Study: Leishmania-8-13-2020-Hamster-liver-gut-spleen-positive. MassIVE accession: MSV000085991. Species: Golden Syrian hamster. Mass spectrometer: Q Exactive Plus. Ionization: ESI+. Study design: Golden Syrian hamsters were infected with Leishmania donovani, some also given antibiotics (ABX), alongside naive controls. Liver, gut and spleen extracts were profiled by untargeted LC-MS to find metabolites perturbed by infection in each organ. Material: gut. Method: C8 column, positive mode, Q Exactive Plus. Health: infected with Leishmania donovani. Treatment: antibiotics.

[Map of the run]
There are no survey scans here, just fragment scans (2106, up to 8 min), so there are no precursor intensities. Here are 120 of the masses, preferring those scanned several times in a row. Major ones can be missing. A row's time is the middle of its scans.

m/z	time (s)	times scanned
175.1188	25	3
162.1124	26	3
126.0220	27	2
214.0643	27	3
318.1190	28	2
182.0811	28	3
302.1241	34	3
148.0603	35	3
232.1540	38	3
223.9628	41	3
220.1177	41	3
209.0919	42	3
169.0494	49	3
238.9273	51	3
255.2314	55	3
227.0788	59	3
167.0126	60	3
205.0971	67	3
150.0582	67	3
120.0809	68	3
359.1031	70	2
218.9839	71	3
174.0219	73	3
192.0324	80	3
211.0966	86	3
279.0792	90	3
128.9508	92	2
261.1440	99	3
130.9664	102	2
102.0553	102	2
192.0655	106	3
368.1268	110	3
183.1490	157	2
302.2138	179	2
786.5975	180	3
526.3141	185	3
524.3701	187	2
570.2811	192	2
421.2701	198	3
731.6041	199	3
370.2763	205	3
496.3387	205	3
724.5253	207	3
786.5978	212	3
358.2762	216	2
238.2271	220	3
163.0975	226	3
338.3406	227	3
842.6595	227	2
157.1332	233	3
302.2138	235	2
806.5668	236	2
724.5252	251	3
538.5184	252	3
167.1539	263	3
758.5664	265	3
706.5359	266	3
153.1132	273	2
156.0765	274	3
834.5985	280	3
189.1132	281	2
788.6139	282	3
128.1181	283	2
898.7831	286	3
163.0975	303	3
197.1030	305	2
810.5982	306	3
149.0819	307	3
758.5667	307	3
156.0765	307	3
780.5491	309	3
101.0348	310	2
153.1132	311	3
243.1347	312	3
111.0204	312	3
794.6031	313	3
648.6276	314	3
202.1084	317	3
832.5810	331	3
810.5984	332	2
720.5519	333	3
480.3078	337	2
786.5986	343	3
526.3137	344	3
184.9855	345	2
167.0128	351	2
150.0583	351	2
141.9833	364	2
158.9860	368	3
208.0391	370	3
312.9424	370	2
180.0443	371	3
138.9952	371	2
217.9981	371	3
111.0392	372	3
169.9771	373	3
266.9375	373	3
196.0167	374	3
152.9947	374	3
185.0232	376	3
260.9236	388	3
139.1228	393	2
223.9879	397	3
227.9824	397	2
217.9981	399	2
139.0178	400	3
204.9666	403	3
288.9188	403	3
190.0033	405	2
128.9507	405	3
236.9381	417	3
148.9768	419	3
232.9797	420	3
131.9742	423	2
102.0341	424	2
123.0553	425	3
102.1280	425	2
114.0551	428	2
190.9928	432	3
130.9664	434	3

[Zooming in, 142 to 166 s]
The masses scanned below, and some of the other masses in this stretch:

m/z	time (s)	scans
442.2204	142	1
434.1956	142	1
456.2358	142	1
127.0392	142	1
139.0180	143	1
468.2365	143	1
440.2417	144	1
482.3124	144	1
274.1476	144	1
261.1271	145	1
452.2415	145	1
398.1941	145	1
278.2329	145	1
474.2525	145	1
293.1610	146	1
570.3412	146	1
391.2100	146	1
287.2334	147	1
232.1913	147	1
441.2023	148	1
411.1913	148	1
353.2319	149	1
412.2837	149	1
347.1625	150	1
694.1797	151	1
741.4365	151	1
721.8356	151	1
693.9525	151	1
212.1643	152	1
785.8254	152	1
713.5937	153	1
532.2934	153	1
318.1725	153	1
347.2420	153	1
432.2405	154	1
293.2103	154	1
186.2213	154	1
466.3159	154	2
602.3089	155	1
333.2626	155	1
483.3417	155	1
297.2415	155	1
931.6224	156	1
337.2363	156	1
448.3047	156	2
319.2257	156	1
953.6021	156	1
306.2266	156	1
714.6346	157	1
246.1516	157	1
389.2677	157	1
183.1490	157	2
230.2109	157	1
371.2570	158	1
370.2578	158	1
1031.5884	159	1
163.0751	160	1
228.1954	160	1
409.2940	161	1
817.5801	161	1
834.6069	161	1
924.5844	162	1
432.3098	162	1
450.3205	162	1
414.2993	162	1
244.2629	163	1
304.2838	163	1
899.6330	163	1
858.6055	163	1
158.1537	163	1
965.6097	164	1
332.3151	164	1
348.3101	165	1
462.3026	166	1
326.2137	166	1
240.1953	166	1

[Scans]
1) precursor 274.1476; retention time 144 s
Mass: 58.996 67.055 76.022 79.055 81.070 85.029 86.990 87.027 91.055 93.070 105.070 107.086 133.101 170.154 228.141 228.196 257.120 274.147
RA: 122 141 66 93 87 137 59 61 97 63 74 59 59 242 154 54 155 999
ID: Ion formula probably C13H24NO3S+.
Annotated peaks: 58.996: C2H3S+; 67.055: C5H7+; 76.022: C2H6NS+; 79.055: C6H7+; 81.070: C6H9+; 85.029: C4H5O2+; 86.990: C3H3OS+; 87.027: C4H7S+; 91.055: C7H7+; 93.070: C7H9+; 105.070: C8H9+; 107.086: C8H11+; 133.101: C10H13+; 170.154: C10H20NO+; 228.141: C12H22NOS+ (CH2O2 lost); 274.147: C13H24NO3S+ precursor

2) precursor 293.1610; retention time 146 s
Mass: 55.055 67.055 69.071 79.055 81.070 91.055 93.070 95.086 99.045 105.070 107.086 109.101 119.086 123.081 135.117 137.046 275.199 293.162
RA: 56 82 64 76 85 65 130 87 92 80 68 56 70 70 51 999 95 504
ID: Low-mass fragments fit 135.117 C10H15+, 123.081 C8H11O+, 119.086 C9H11+, 109.101 C8H13+, 107.086 C8H11+, 105.070 C8H9+, 99.045 C5H7O2+, 95.086 C7H11+, 93.070 C7H9+, 91.055 C7H7+, 81.070 C6H9+, 79.055 C6H7+, 69.071 C5H9+, 67.055 C5H7+, 55.055 C4H7+. Formula: undetermined. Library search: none.

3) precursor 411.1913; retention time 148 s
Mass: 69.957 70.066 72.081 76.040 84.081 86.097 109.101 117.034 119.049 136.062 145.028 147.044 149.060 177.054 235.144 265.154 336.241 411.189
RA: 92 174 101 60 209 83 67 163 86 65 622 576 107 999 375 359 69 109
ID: [M+H]+ of C23H26N2O5, probably COc1cc(C=CC(=O)NCCCCNC(=O)C=Cc2ccc(O)cc2)ccc1O. Class: Cinnamic acids and derivatives.
Annotated peaks: 70.066: C4H8N+; 72.081: C4H10N+; 76.040: C2H6NO2+; 84.081: C5H10N+; 86.097: C5H12N+; 109.101: C8H13+; 117.034: C8H5O+; 119.049: C8H7O+ (piece *C=Cc1ccc(O)cc1); 145.028: C9H5O2+; 147.044: C9H7O2+ coumaroyl acylium; 149.060: C9H9O2+; 177.054: C10H9O3+ feruloyl acylium; 235.144: C13H19N2O2+ (piece *NCCCCNC(=O)C=Cc1ccc(O)cc1); 265.154: C14H21N2O3+; 411.189: C23H27N2O5+ precursor
Ranked candidates for C23H26N2O5 [M+H]+: COc1cc(C=CC(=O)NCCCCNC(=O)C=Cc2ccc(O)cc2)ccc1O 71%; Coumaroyl feruloylputrescine, COc1cc(C=CC(=O)N(CCCCN)C(=O)C=Cc2ccc(O)cc2)ccc1O 4%; none of these 25%

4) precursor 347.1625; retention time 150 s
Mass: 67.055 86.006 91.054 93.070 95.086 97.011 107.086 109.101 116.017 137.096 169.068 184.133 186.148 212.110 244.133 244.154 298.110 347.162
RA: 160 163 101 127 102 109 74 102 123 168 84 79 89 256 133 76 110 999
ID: Low-mass fragments fit 109.101 C8H13+, 107.086 C8H11+, 95.086 C7H11+, 93.070 C7H9+, 91.054 C7H7+, 67.055 C5H7+. Possible markers: 91.054 (benzyl or tropylium). Formula: undetermined. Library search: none.

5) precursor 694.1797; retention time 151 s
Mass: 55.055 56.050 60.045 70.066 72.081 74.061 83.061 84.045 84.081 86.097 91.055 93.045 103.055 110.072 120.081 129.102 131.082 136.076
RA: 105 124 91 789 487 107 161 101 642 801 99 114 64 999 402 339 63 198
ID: Low-mass fragments fit 131.082 C5H11N2O2+, 120.081 C8H10N+, 110.072 C5H8N3+, 103.055 C8H7+, 93.045 C5H5N2+, 91.055 C7H7+, 86.097 C5H12N+, 84.081 C5H10N+, 84.045 C4H6NO+, 83.061 C4H7N2+, 74.061 C3H8NO+, 72.081 C4H10N+, 70.066 C4H8N+, 60.045 C2H6NO+, 56.050 C3H6N+, 55.055 C4H7+. Possible markers: 120.081 (phenylalanine immonium), 110.072 (histidine immonium), 86.097 (leucine or isoleucine immonium). Formula: undetermined. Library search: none.

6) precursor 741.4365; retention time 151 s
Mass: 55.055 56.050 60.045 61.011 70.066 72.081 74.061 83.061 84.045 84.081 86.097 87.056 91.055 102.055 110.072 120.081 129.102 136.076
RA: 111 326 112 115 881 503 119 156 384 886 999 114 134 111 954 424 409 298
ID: Low-mass fragments fit 120.081 C8H10N+, 110.072 C5H8N3+, 102.055 C4H8NO2+, 91.055 C7H7+, 87.056 C3H7N2O+, 86.097 C5H12N+, 84.081 C5H10N+, 84.045 C4H6NO+, 83.061 C4H7N2+, 74.061 C3H8NO+, 72.081 C4H10N+, 70.066 C4H8N+, 60.045 C2H6NO+, 56.050 C3H6N+, 55.055 C4H7+. Possible markers: 120.081 (phenylalanine immonium), 110.072 (histidine immonium), 86.097 (leucine or isoleucine immonium). Formula: undetermined. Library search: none.

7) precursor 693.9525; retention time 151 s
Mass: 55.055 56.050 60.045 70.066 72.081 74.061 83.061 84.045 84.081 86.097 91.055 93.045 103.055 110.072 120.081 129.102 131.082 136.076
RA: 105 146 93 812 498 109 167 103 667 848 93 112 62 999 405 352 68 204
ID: Low-mass fragments fit 131.082 C5H11N2O2+, 120.081 C8H10N+, 110.072 C5H8N3+, 103.055 C8H7+, 93.045 C5H5N2+, 91.055 C7H7+, 86.097 C5H12N+, 84.081 C5H10N+, 84.045 C4H6NO+, 83.061 C4H7N2+, 74.061 C3H8NO+, 72.081 C4H10N+, 70.066 C4H8N+, 60.045 C2H6NO+, 56.050 C3H6N+, 55.055 C4H7+. Possible markers: 120.081 (phenylalanine immonium), 110.072 (histidine immonium), 86.097 (leucine or isoleucine immonium). Formula: undetermined. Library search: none.

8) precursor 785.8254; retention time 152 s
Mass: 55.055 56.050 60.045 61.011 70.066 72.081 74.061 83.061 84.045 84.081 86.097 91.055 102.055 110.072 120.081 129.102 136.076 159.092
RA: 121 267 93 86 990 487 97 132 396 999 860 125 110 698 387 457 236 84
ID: Low-mass fragments fit 159.092 C10H11N2+, 120.081 C8H10N+, 110.072 C5H8N3+, 102.055 C4H8NO2+, 91.055 C7H7+, 86.097 C5H12N+, 84.081 C5H10N+, 84.045 C4H6NO+, 83.061 C4H7N2+, 74.061 C3H8NO+, 72.081 C4H10N+, 70.066 C4H8N+, 60.045 C2H6NO+, 56.050 C3H6N+, 55.055 C4H7+. Possible markers: 120.081 (phenylalanine immonium), 110.072 (histidine immonium), 86.097 (leucine or isoleucine immonium). Formula: undetermined. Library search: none.

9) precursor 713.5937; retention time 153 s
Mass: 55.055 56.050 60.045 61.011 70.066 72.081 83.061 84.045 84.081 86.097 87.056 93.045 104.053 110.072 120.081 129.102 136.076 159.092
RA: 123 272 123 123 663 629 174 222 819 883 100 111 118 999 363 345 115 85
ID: Low-mass fragments fit 159.092 C10H11N2+, 120.081 C8H10N+, 110.072 C5H8N3+, 93.045 C5H5N2+, 87.056 C3H7N2O+, 86.097 C5H12N+, 84.081 C5H10N+, 84.045 C4H6NO+, 83.061 C4H7N2+, 72.081 C4H10N+, 70.066 C4H8N+, 60.045 C2H6NO+, 56.050 C3H6N+, 55.055 C4H7+. Possible markers: 120.081 (phenylalanine immonium), 110.072 (histidine immonium), 86.097 (leucine or isoleucine immonium). Formula: undetermined. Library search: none.

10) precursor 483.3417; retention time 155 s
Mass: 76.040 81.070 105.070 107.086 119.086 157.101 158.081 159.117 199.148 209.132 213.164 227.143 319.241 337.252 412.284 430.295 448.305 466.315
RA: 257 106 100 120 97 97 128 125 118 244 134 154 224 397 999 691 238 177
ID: C26H43NO6, [M+NH4]+: glycocholic acid or an isomer (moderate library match). OC1CC2C(C(O)CC3CC(O)CCC32C)C2CCC(C(C)CCC(=O)NCC(=O)O)C12C. Compound class: Lipids and lipid-like molecules / Steroids and steroid derivatives.
Annotated peaks: 76.040: C2H6NO2+; 81.070: C6H9+; 107.086: C8H11+; 157.101: C12H13+; 158.081: C7H12NO3+; 159.117: C12H15+; 199.148: C15H19+; 209.132: C16H17+; 213.164: C16H21+; 227.143: C16H19O+; 319.241: C24H31+; 337.252: C24H33O+; 412.284: C26H38NO3+; 430.295: C26H40NO4+ (2 H2O + NH3 lost)

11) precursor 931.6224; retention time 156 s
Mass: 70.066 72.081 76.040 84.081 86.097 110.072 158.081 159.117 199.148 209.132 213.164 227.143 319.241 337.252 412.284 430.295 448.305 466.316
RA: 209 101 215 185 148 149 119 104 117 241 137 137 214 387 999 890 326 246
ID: Comes out with scan 10, and the two masses fit one molecule, C26H43NO6, as [M+NH4]+ there and [2M+H]+ here. That would make the ion C52H87N2O12+.
Annotated peaks: 70.066: C4H8N+; 72.081: C4H10N+; 76.040: C2H6NO2+; 84.081: C5H10N+; 86.097: C5H12N+; 158.081: C7H12NO3+; 159.117: C12H15+; 199.148: C15H19+; 209.132: C16H17+; 213.164: C16H21+; 227.143: C16H19O+; 337.252: C24H33O+; 412.284: C26H38NO3+; 466.316: C26H44NO6+

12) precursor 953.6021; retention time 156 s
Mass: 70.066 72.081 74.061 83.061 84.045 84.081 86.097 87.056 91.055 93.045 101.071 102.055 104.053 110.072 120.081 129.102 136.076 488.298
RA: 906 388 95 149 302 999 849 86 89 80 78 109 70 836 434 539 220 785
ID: Appears at about the same time as scan 10, and together they fit one molecule, C26H43NO6, as [M+NH4]+ there and [2M+Na]+ here. That would make the ion C52H86N2NaO12+.
Annotated peaks: 70.066: C4H8N+; 72.081: C4H10N+; 74.061: C3H8NO+; 83.061: C4H7N2+; 84.045: C4H6NO+; 84.081: C5H10N+; 86.097: C5H12N+; 87.056: C3H7N2O+; 91.055: C7H7+; 93.045: C5H5N2+; 101.071: C4H9N2O+; 102.055: C4H8NO2+; 120.081: C8H10N+; 129.102: C6H13N2O+; 136.076: C8H10NO+

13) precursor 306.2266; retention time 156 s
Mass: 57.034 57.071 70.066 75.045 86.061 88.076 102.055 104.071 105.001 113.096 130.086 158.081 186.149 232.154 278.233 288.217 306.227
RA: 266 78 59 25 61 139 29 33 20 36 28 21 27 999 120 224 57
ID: Ion C15H32NO5+, likely [M+H]+ of C15H31NO5; structure open.
Annotated peaks: 57.034: C3H5O+; 57.071: C4H9+; 70.066: C4H8N+; 86.061: C4H8NO+; 88.076: C4H10NO+; 232.154: C11H22NO4+ (C4H10O lost); 278.233: C14H32NO4+ (CO lost); 288.217: C15H30NO4+ (H2O lost); 306.227: C15H32NO5+ precursor
Ranked candidates for C15H31NO5 [M+H]+: CCCCOCC(O)CN(C=O)CC(O)COCCCC (in silico) 16%; none of these 84%

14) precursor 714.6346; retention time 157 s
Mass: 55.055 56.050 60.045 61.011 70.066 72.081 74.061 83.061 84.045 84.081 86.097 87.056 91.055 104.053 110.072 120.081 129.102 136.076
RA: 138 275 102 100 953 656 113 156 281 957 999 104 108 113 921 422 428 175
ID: Formula candidates: C41H84N3O6+, score 0.76. Under C41H84N3O6+: fragments: 136.076 C8H10NO+, 129.102 C6H13N2O+, 120.081 C8H10N+, 110.072 C5H8N3+, 91.055 C7H7+, 87.056 C3H7N2O+, 86.097 C5H12N+, 84.081 C5H10N+, 84.045 C4H6NO+, 83.061 C4H7N2+, 74.061 C3H8NO+, 72.081 C4H10N+, 70.066 C4H8N+, 60.045 C2H6NO+, 56.050 C3H6N+, 55.055 C4H7+. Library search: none.

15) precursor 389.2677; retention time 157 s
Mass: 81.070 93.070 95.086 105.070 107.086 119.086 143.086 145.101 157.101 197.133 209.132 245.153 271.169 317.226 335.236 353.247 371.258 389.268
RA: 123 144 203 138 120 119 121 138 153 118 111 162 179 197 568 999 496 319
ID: The ion is C24H37O4+. Class: Steroids and steroid derivatives.
Annotated peaks: 81.070: C6H9+; 93.070: C7H9+; 95.086: C7H11+; 105.070: C8H9+; 107.086: C8H11+; 119.086: C9H11+; 143.086: C11H11+; 145.101: C11H13+; 157.101: C12H13+; 197.133: C15H17+; 209.132: C16H17+; 245.153: C16H21O2+; 271.169: C18H23O2+; 317.226: C24H29+; 335.236: C24H31O+ (3 H2O lost); 353.247: C24H33O2+ (2 H2O lost); 371.258: C24H35O3+ (H2O lost); 389.268: C24H37O4+ precursor

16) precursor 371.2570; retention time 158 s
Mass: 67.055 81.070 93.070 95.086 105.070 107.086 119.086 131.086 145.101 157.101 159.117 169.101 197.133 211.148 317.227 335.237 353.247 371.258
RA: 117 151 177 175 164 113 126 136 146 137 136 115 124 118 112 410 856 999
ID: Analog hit: Gitoxigenin | CC12CCC(O)CC1CCC1C2CCC2(C)C(C3=CC(=O)OC3)C(O)CC12O | [M+H-H2O]+ | delta -1.9793 | +CH2 -O. (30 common, 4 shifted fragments) Ion formula C24H35O3+. The link is tentative.
Annotated peaks: 67.055: C5H7+; 81.070: C6H9+; 93.070: C7H9+; 95.086: C7H11+; 105.070: C8H9+; 107.086: C8H11+; 119.086: C9H11+; 131.086: C10H11+; 145.101: C11H13+; 157.101: C12H13+; 159.117: C12H15+; 169.101: C13H13+; 197.133: C15H17+; 211.148: C16H19+; 317.227: C24H29+ (3 H2O lost); 335.237: C24H31O+ (2 H2O lost); 353.247: C24H33O2+ (H2O lost); 371.258: C24H35O3+ precursor

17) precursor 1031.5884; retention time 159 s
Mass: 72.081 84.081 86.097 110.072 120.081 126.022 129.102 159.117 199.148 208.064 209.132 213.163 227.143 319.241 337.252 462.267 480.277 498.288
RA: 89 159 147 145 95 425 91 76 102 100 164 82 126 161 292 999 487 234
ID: The ion is C52H91N2O14S2+.
Annotated peaks: 72.081: C4H10N+; 84.081: C5H10N+; 86.097: C5H12N+; 120.081: C8H10N+; 126.022: C2H8NO3S+; 129.102: C6H13N2O+; 159.117: C12H15+; 199.148: C15H19+; 213.163: C16H21+; 227.143: C16H19O+

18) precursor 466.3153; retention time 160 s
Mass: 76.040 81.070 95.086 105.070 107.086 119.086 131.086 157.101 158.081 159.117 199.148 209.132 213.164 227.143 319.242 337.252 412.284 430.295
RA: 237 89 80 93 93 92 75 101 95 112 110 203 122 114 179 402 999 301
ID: Comes out with scan 10, and together they fit one molecule, C26H43NO6, as [M+NH4]+ there and [M+H]+ here. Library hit: glycocholic acid; C26H43NO6; [M+H]+; CC(CCC(=O)NCC(=O)O)C1CCC2C3C(O)CC4CC(O)CCC4(C)C3CC(O)C12C. Class: Lipids and lipid-like molecules / Steroids and steroid derivatives.
Annotated peaks: 76.040: C2H6NO2+; 81.070: C6H9+; 95.086: C7H11+; 105.070: C8H9+; 107.086: C8H11+; 119.086: C9H11+; 131.086: C10H11+; 157.101: C12H13+; 158.081: C7H12NO3+ (piece *C(C)CCC(=O)NCC(=O)O); 159.117: C12H15+; 199.148: C15H19+; 209.132: C16H17+; 213.164: C16H21+; 227.143: C16H19O+; 319.242: C24H31+; 337.252: C24H33O+; 412.284: C26H38NO3+ (3 H2O lost); 430.295: C26H40NO4+ (2 H2O lost)

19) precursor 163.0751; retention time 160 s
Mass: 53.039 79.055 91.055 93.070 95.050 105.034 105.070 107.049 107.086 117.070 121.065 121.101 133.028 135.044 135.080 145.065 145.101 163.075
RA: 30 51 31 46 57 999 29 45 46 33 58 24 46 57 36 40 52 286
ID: The ion is C10H11O2+.
Annotated peaks: 79.055: C6H7+ (C4H4O2 lost); 93.070: C7H9+ (C3H2O2 lost); 95.050: C6H7O+ (C4H4O lost); 105.034: C7H5O+ (C3H6O lost); 107.049: C7H7O+ (C3H4O lost); 107.086: C8H11+ (C2O2 lost); 121.065: C8H9O+ (C2H2O lost); 133.028: C8H5O2+ (C2H6 lost); 135.044: C8H7O2+ (C2H4 lost); 163.075: C10H11O2+ precursor

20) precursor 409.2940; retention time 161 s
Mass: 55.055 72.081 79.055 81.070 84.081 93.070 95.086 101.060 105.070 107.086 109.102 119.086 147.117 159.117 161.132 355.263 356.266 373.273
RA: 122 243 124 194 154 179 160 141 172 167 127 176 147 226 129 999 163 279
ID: Neutral losses: 3 H2O to 355.263. Low-mass fragments fit 161.132 C12H17+, 159.117 C12H15+, 147.117 C11H15+, 119.086 C9H11+, 109.102 C8H13+, 107.086 C8H11+, 105.070 C8H9+, 101.060 C5H9O2+, 95.086 C7H11+, 93.070 C7H9+, 84.081 C5H10N+, 81.070 C6H9+, 79.055 C6H7+, 72.081 C4H10N+, 55.055 C4H7+. Possible markers: 84.081 (lysine or pipecolate immonium). Formula: undetermined. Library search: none.

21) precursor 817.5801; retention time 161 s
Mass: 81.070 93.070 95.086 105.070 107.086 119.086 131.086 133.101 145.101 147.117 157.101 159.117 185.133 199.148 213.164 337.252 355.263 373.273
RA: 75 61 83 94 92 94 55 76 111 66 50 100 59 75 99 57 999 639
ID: The ion is C48H81O10+. Class: Steroids and steroid derivatives.
Annotated peaks: 81.070: C6H9+; 93.070: C7H9+; 95.086: C7H11+; 105.070: C8H9+; 107.086: C8H11+; 119.086: C9H11+; 131.086: C10H11+; 133.101: C10H13+; 145.101: C11H13+; 147.117: C11H15+; 157.101: C12H13+; 159.117: C12H15+; 185.133: C14H17+; 199.148: C15H19+; 213.164: C16H21+; 337.252: C24H33O+; 355.263: C24H35O2+; 373.273: C24H37O3+

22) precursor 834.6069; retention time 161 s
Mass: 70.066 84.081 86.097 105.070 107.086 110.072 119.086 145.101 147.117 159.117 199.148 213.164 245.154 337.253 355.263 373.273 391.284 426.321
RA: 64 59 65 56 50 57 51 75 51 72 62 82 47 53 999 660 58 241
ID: Tentatively cholic acid, CC(CCC(=O)O)C1CCC2C3C(O)CC4CC(O)CCC4(C)C3CC(O)C12C (C24H40O5, [2M+NH4]+). Class: Steroids and steroid derivatives. This ion alone may not settle the call.
Annotated peaks: 70.066: C4H8N+; 84.081: C5H10N+; 86.097: C5H12N+; 105.070: C8H9+; 107.086: C8H11+; 119.086: C9H11+; 145.101: C11H13+; 147.117: C11H15+; 159.117: C12H15+; 199.148: C15H19+; 213.164: C16H21+; 245.154: C16H21O2+; 337.253: C24H33O+; 355.263: C24H35O2+; 373.273: C24H37O3+; 391.284: C24H39O4+; 426.321: C24H44NO5+

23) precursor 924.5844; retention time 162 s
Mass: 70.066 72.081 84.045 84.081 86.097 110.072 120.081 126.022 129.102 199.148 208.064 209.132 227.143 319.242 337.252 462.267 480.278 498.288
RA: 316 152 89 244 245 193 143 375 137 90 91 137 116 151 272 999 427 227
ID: Low-mass fragments fit 120.081 C8H10N+, 110.072 C5H8N3+, 86.097 C5H12N+, 84.081 C5H10N+, 84.045 C4H6NO+, 72.081 C4H10N+, 70.066 C4H8N+. Possible markers: 110.072 (histidine immonium), 86.097 (leucine or isoleucine immonium), 84.081 (lysine or pipecolate immonium). Formula: undetermined. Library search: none.

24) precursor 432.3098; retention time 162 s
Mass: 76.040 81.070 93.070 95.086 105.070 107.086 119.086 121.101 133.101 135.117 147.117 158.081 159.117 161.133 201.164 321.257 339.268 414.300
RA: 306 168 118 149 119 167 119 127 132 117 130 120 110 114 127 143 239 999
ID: The ion is C26H42NO4+. Class: Steroids and steroid derivatives. May be an in-source fragment.
Annotated peaks: 76.040: C2H6NO2+; 81.070: C6H9+; 93.070: C7H9+; 95.086: C7H11+; 105.070: C8H9+; 107.086: C8H11+; 119.086: C9H11+; 121.101: C9H13+; 133.101: C10H13+; 135.117: C10H15+; 147.117: C11H15+; 158.081: C7H12NO3+; 159.117: C12H15+; 161.133: C12H17+; 201.164: C15H21+; 321.257: C24H33+; 339.268: C24H35O+ (C2H7NO3 lost); 414.300: C26H40NO3+ (H2O lost)

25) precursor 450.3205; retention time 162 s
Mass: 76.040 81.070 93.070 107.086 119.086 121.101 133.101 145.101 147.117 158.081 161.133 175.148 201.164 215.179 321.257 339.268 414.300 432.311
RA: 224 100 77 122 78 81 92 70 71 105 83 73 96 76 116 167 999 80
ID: [M+H]+ of Glycoursodeoxycholic acid (C26H43NO5); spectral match. CC(CCC(=O)NCC(=O)O)C1CCC2C3C(O)CC4CC(O)CCC4(C)C3CCC12C Ambiguous: glycodeoxycholic acid (CC(CCC(=O)NCC(=O)O)C1CCC2C3CCC4CC(O)CCC4(C)C3CC(O)C12C) fits too. Compound class: Lipids and lipid-like molecules / Steroids and steroid derivatives.
Annotated peaks: 76.040: C2H6NO2+; 81.070: C6H9+; 93.070: C7H9+; 107.086: C8H11+; 119.086: C9H11+; 121.101: C9H13+; 133.101: C10H13+; 145.101: C11H13+; 147.117: C11H15+; 158.081: C7H12NO3+; 161.133: C12H17+; 175.148: C13H19+; 201.164: C15H21+; 215.179: C16H23+; 321.257: C24H33+; 339.268: C24H35O+; 414.300: C26H40NO3+ (2 H2O lost); 432.311: C26H42NO4+ (H2O lost)

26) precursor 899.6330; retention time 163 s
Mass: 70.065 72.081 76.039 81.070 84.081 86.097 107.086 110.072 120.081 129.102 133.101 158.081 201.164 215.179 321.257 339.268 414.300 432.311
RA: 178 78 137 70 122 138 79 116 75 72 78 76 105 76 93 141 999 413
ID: Comes out with scan 25, and the two masses fit one molecule, C26H43NO5, as [M+H]+ there and [2M+H]+ here. So this ion is probably C52H87N2O10+.
Annotated peaks: 70.065: C4H8N+; 72.081: C4H10N+; 76.039: C2H6NO2+; 81.070: C6H9+; 84.081: C5H10N+; 86.097: C5H12N+; 107.086: C8H11+; 120.081: C8H10N+; 129.102: C6H13N2O+; 133.101: C10H13+; 158.081: C7H12NO3+; 201.164: C15H21+; 215.179: C16H23+; 321.257: C24H33+; 339.268: C24H35O+; 414.300: C26H40NO3+; 432.311: C26H42NO4+

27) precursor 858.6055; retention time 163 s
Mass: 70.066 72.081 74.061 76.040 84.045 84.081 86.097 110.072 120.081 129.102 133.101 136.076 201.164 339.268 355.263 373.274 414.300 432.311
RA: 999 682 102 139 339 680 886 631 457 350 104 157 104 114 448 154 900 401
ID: Ion formula probably C50H84NO10+. This ion alone may not settle the call.
Annotated peaks: 70.066: C4H8N+; 72.081: C4H10N+; 74.061: C3H8NO+; 76.040: C2H6NO2+; 84.045: C4H6NO+; 84.081: C5H10N+; 86.097: C5H12N+; 120.081: C8H10N+; 133.101: C10H13+; 136.076: C8H10NO+; 201.164: C15H21+; 339.268: C24H35O+; 355.263: C24H35O2+; 373.274: C24H37O3+; 414.300: C26H40NO3+; 432.311: C26H42NO4+

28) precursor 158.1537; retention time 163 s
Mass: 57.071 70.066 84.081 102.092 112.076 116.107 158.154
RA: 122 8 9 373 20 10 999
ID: Ion C9H20NO+, likely [M+H]+ of C9H19NO; structure open.
Annotated peaks: 57.071: C4H9+; 102.092: C5H12NO+ (C4H8 lost); 158.154: C9H20NO+ precursor

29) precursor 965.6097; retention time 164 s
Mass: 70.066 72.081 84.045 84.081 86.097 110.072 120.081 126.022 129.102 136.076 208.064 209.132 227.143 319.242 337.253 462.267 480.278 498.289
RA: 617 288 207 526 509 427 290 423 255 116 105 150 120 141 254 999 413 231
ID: Low-mass fragments fit 136.076 C8H10NO+, 120.081 C8H10N+, 110.072 C5H8N3+, 86.097 C5H12N+, 84.081 C5H10N+, 84.045 C4H6NO+, 72.081 C4H10N+, 70.066 C4H8N+. Possible markers: 120.081 (phenylalanine immonium), 110.072 (histidine immonium), 86.097 (leucine or isoleucine immonium). Formula: undetermined. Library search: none.

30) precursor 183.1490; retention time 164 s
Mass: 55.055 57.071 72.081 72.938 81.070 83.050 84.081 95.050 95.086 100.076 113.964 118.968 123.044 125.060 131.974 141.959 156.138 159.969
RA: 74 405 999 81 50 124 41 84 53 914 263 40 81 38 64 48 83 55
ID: The ion is C10H19N2O+.
Annotated peaks: 55.055: C4H7+; 57.071: C4H9+; 72.081: C4H10N+; 81.070: C6H9+; 83.050: C5H7O+; 84.081: C5H10N+ (C5H9NO lost); 95.050: C6H7O+ (C4H12N2 lost); 95.086: C7H11+ (C3H8N2O lost); 100.076: C5H10NO+ (C5H9N lost); 156.138: C9H18NO+ (HCN lost)

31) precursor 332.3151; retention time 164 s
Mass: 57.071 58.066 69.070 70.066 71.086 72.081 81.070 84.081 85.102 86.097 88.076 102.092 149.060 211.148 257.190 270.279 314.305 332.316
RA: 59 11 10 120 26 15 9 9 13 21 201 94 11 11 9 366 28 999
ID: Ion C19H42NO3+, likely [M+H]+ of C19H41NO3; structure open.
Annotated peaks: 57.071: C4H9+; 70.066: C4H8N+; 71.086: C5H11+; 72.081: C4H10N+; 86.097: C5H12N+; 88.076: C4H10NO+; 102.092: C5H12NO+; 270.279: C17H36NO+ (C2H6O2 lost); 332.316: C19H42NO3+ precursor
Ranked candidates for C19H41NO3 [M+H]+: CCCCCCCCCCCCCN(CCO)CCOCCO (in silico) 20%; none of these 80%

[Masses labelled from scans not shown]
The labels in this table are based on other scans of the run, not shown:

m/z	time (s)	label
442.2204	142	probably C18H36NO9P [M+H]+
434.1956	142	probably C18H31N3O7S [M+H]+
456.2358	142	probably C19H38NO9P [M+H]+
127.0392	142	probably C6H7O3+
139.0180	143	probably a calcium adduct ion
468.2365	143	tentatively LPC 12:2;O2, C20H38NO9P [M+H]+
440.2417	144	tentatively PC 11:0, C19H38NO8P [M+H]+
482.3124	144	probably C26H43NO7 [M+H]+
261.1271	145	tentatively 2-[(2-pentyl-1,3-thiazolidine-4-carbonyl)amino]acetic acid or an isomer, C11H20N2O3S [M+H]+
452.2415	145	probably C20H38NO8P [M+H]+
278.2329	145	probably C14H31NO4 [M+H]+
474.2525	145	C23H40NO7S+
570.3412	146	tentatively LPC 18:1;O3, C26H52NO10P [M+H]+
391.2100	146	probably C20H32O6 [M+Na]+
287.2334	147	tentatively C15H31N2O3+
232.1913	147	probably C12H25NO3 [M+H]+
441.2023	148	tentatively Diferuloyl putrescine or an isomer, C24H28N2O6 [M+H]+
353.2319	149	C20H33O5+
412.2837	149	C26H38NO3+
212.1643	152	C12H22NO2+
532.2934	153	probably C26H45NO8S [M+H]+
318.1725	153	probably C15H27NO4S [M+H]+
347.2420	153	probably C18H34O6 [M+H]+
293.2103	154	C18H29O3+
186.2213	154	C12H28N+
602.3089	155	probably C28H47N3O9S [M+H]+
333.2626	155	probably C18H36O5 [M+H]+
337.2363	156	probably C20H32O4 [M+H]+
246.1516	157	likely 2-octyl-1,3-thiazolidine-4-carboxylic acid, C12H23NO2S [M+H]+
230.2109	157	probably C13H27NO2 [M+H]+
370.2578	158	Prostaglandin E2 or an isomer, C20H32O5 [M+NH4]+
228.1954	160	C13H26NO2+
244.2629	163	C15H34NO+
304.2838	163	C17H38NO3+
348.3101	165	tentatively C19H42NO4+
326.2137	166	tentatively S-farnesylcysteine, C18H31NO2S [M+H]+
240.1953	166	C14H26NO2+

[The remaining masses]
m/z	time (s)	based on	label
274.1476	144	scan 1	tentatively C13H24NO3S+
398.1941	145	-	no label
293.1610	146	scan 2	no label
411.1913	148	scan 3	likely COc1cc(C=CC(=O)NCCCCNC(=O)C=Cc2ccc(O)cc2)ccc1O, C23H26N2O5 [M+H]+
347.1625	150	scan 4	no label
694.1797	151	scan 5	no label
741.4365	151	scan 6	no label
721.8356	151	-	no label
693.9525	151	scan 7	no label
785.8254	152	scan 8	no label
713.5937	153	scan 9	no label
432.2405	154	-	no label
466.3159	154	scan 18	putatively glycocholic acid, C26H43NO6 [M+H]+
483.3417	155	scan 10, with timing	probably [M+NH4]+ of the molecule that gives 466.3159 (putatively glycocholic acid)
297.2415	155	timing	probably [M+H-2H2O]+ of the molecule that gives 333.2626 (C18H36O5)
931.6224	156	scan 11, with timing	probably [2M+H]+ of the molecule that gives 466.3159 (putatively glycocholic acid)
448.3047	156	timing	probably [M+H-H2O]+ of the molecule that gives 466.3159 (putatively glycocholic acid)
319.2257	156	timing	probably [M+H-H2O]+ of the molecule that gives 337.2363 (C20H32O4)
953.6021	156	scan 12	probably C52H86N2NaO12+
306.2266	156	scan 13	probably C15H31NO5 [M+H]+
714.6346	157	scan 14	no label
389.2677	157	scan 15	C24H37O4+
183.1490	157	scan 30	C10H19N2O+
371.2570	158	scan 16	C24H35O3+
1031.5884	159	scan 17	C52H91N2O14S2+
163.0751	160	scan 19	C10H11O2+
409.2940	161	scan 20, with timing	probably [M+H]+ of the molecule that gives 834.6069 (tentatively cholic acid)
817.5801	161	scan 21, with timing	probably [2M+H]+ of the molecule that gives 834.6069 (tentatively cholic acid)
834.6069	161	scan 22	tentatively cholic acid, C24H40O5 [2M+NH4]+
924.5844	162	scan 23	no label
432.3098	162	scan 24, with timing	probably [M+H-H2O]+ of the molecule that gives 450.3205 (putatively Glycoursodeoxycholic acid or an isomer)
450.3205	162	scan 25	putatively Glycoursodeoxycholic acid or an isomer, C26H43NO5 [M+H]+
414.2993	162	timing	probably [M+H-2H2O]+ of the molecule that gives 450.3205 (putatively Glycoursodeoxycholic acid or an isomer)
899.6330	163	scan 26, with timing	probably [2M+H]+ of the molecule that gives 450.3205 (putatively Glycoursodeoxycholic acid or an isomer)
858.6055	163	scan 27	tentatively C50H84NO10+
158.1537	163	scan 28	probably C9H19NO [M+H]+
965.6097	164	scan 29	no label
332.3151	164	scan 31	probably C19H41NO3 [M+H]+
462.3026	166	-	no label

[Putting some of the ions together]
- At 154 s, 4 masses probably come from one molecule, putatively glycocholic acid (C26H43NO6): 466.3159 [M+H]+, 483.3417 [M+NH4]+, 448.3047 [M+H-H2O]+ and 931.6224 [2M+H]+.
- At 155 s, 2 masses probably come from one molecule, C18H36O5: 333.2626 [M+H]+ and 297.2415 [M+H-2H2O]+.
- At 156 s, 2 masses probably come from one molecule, C20H32O4: 337.2363 [M+H]+ and 319.2257 [M+H-H2O]+.
- At 161 s, 3 masses probably come from one molecule, tentatively cholic acid (C24H40O5): 834.6069 [2M+NH4]+, 409.2940 [M+H]+ and 817.5801 [2M+H]+.
- At 162 s, 4 masses probably come from one molecule, putatively Glycoursodeoxycholic acid or an isomer (C26H43NO5): 450.3205 [M+H]+, 432.3098 [M+H-H2O]+, 414.2993 [M+H-2H2O]+ and 899.6330 [2M+H]+.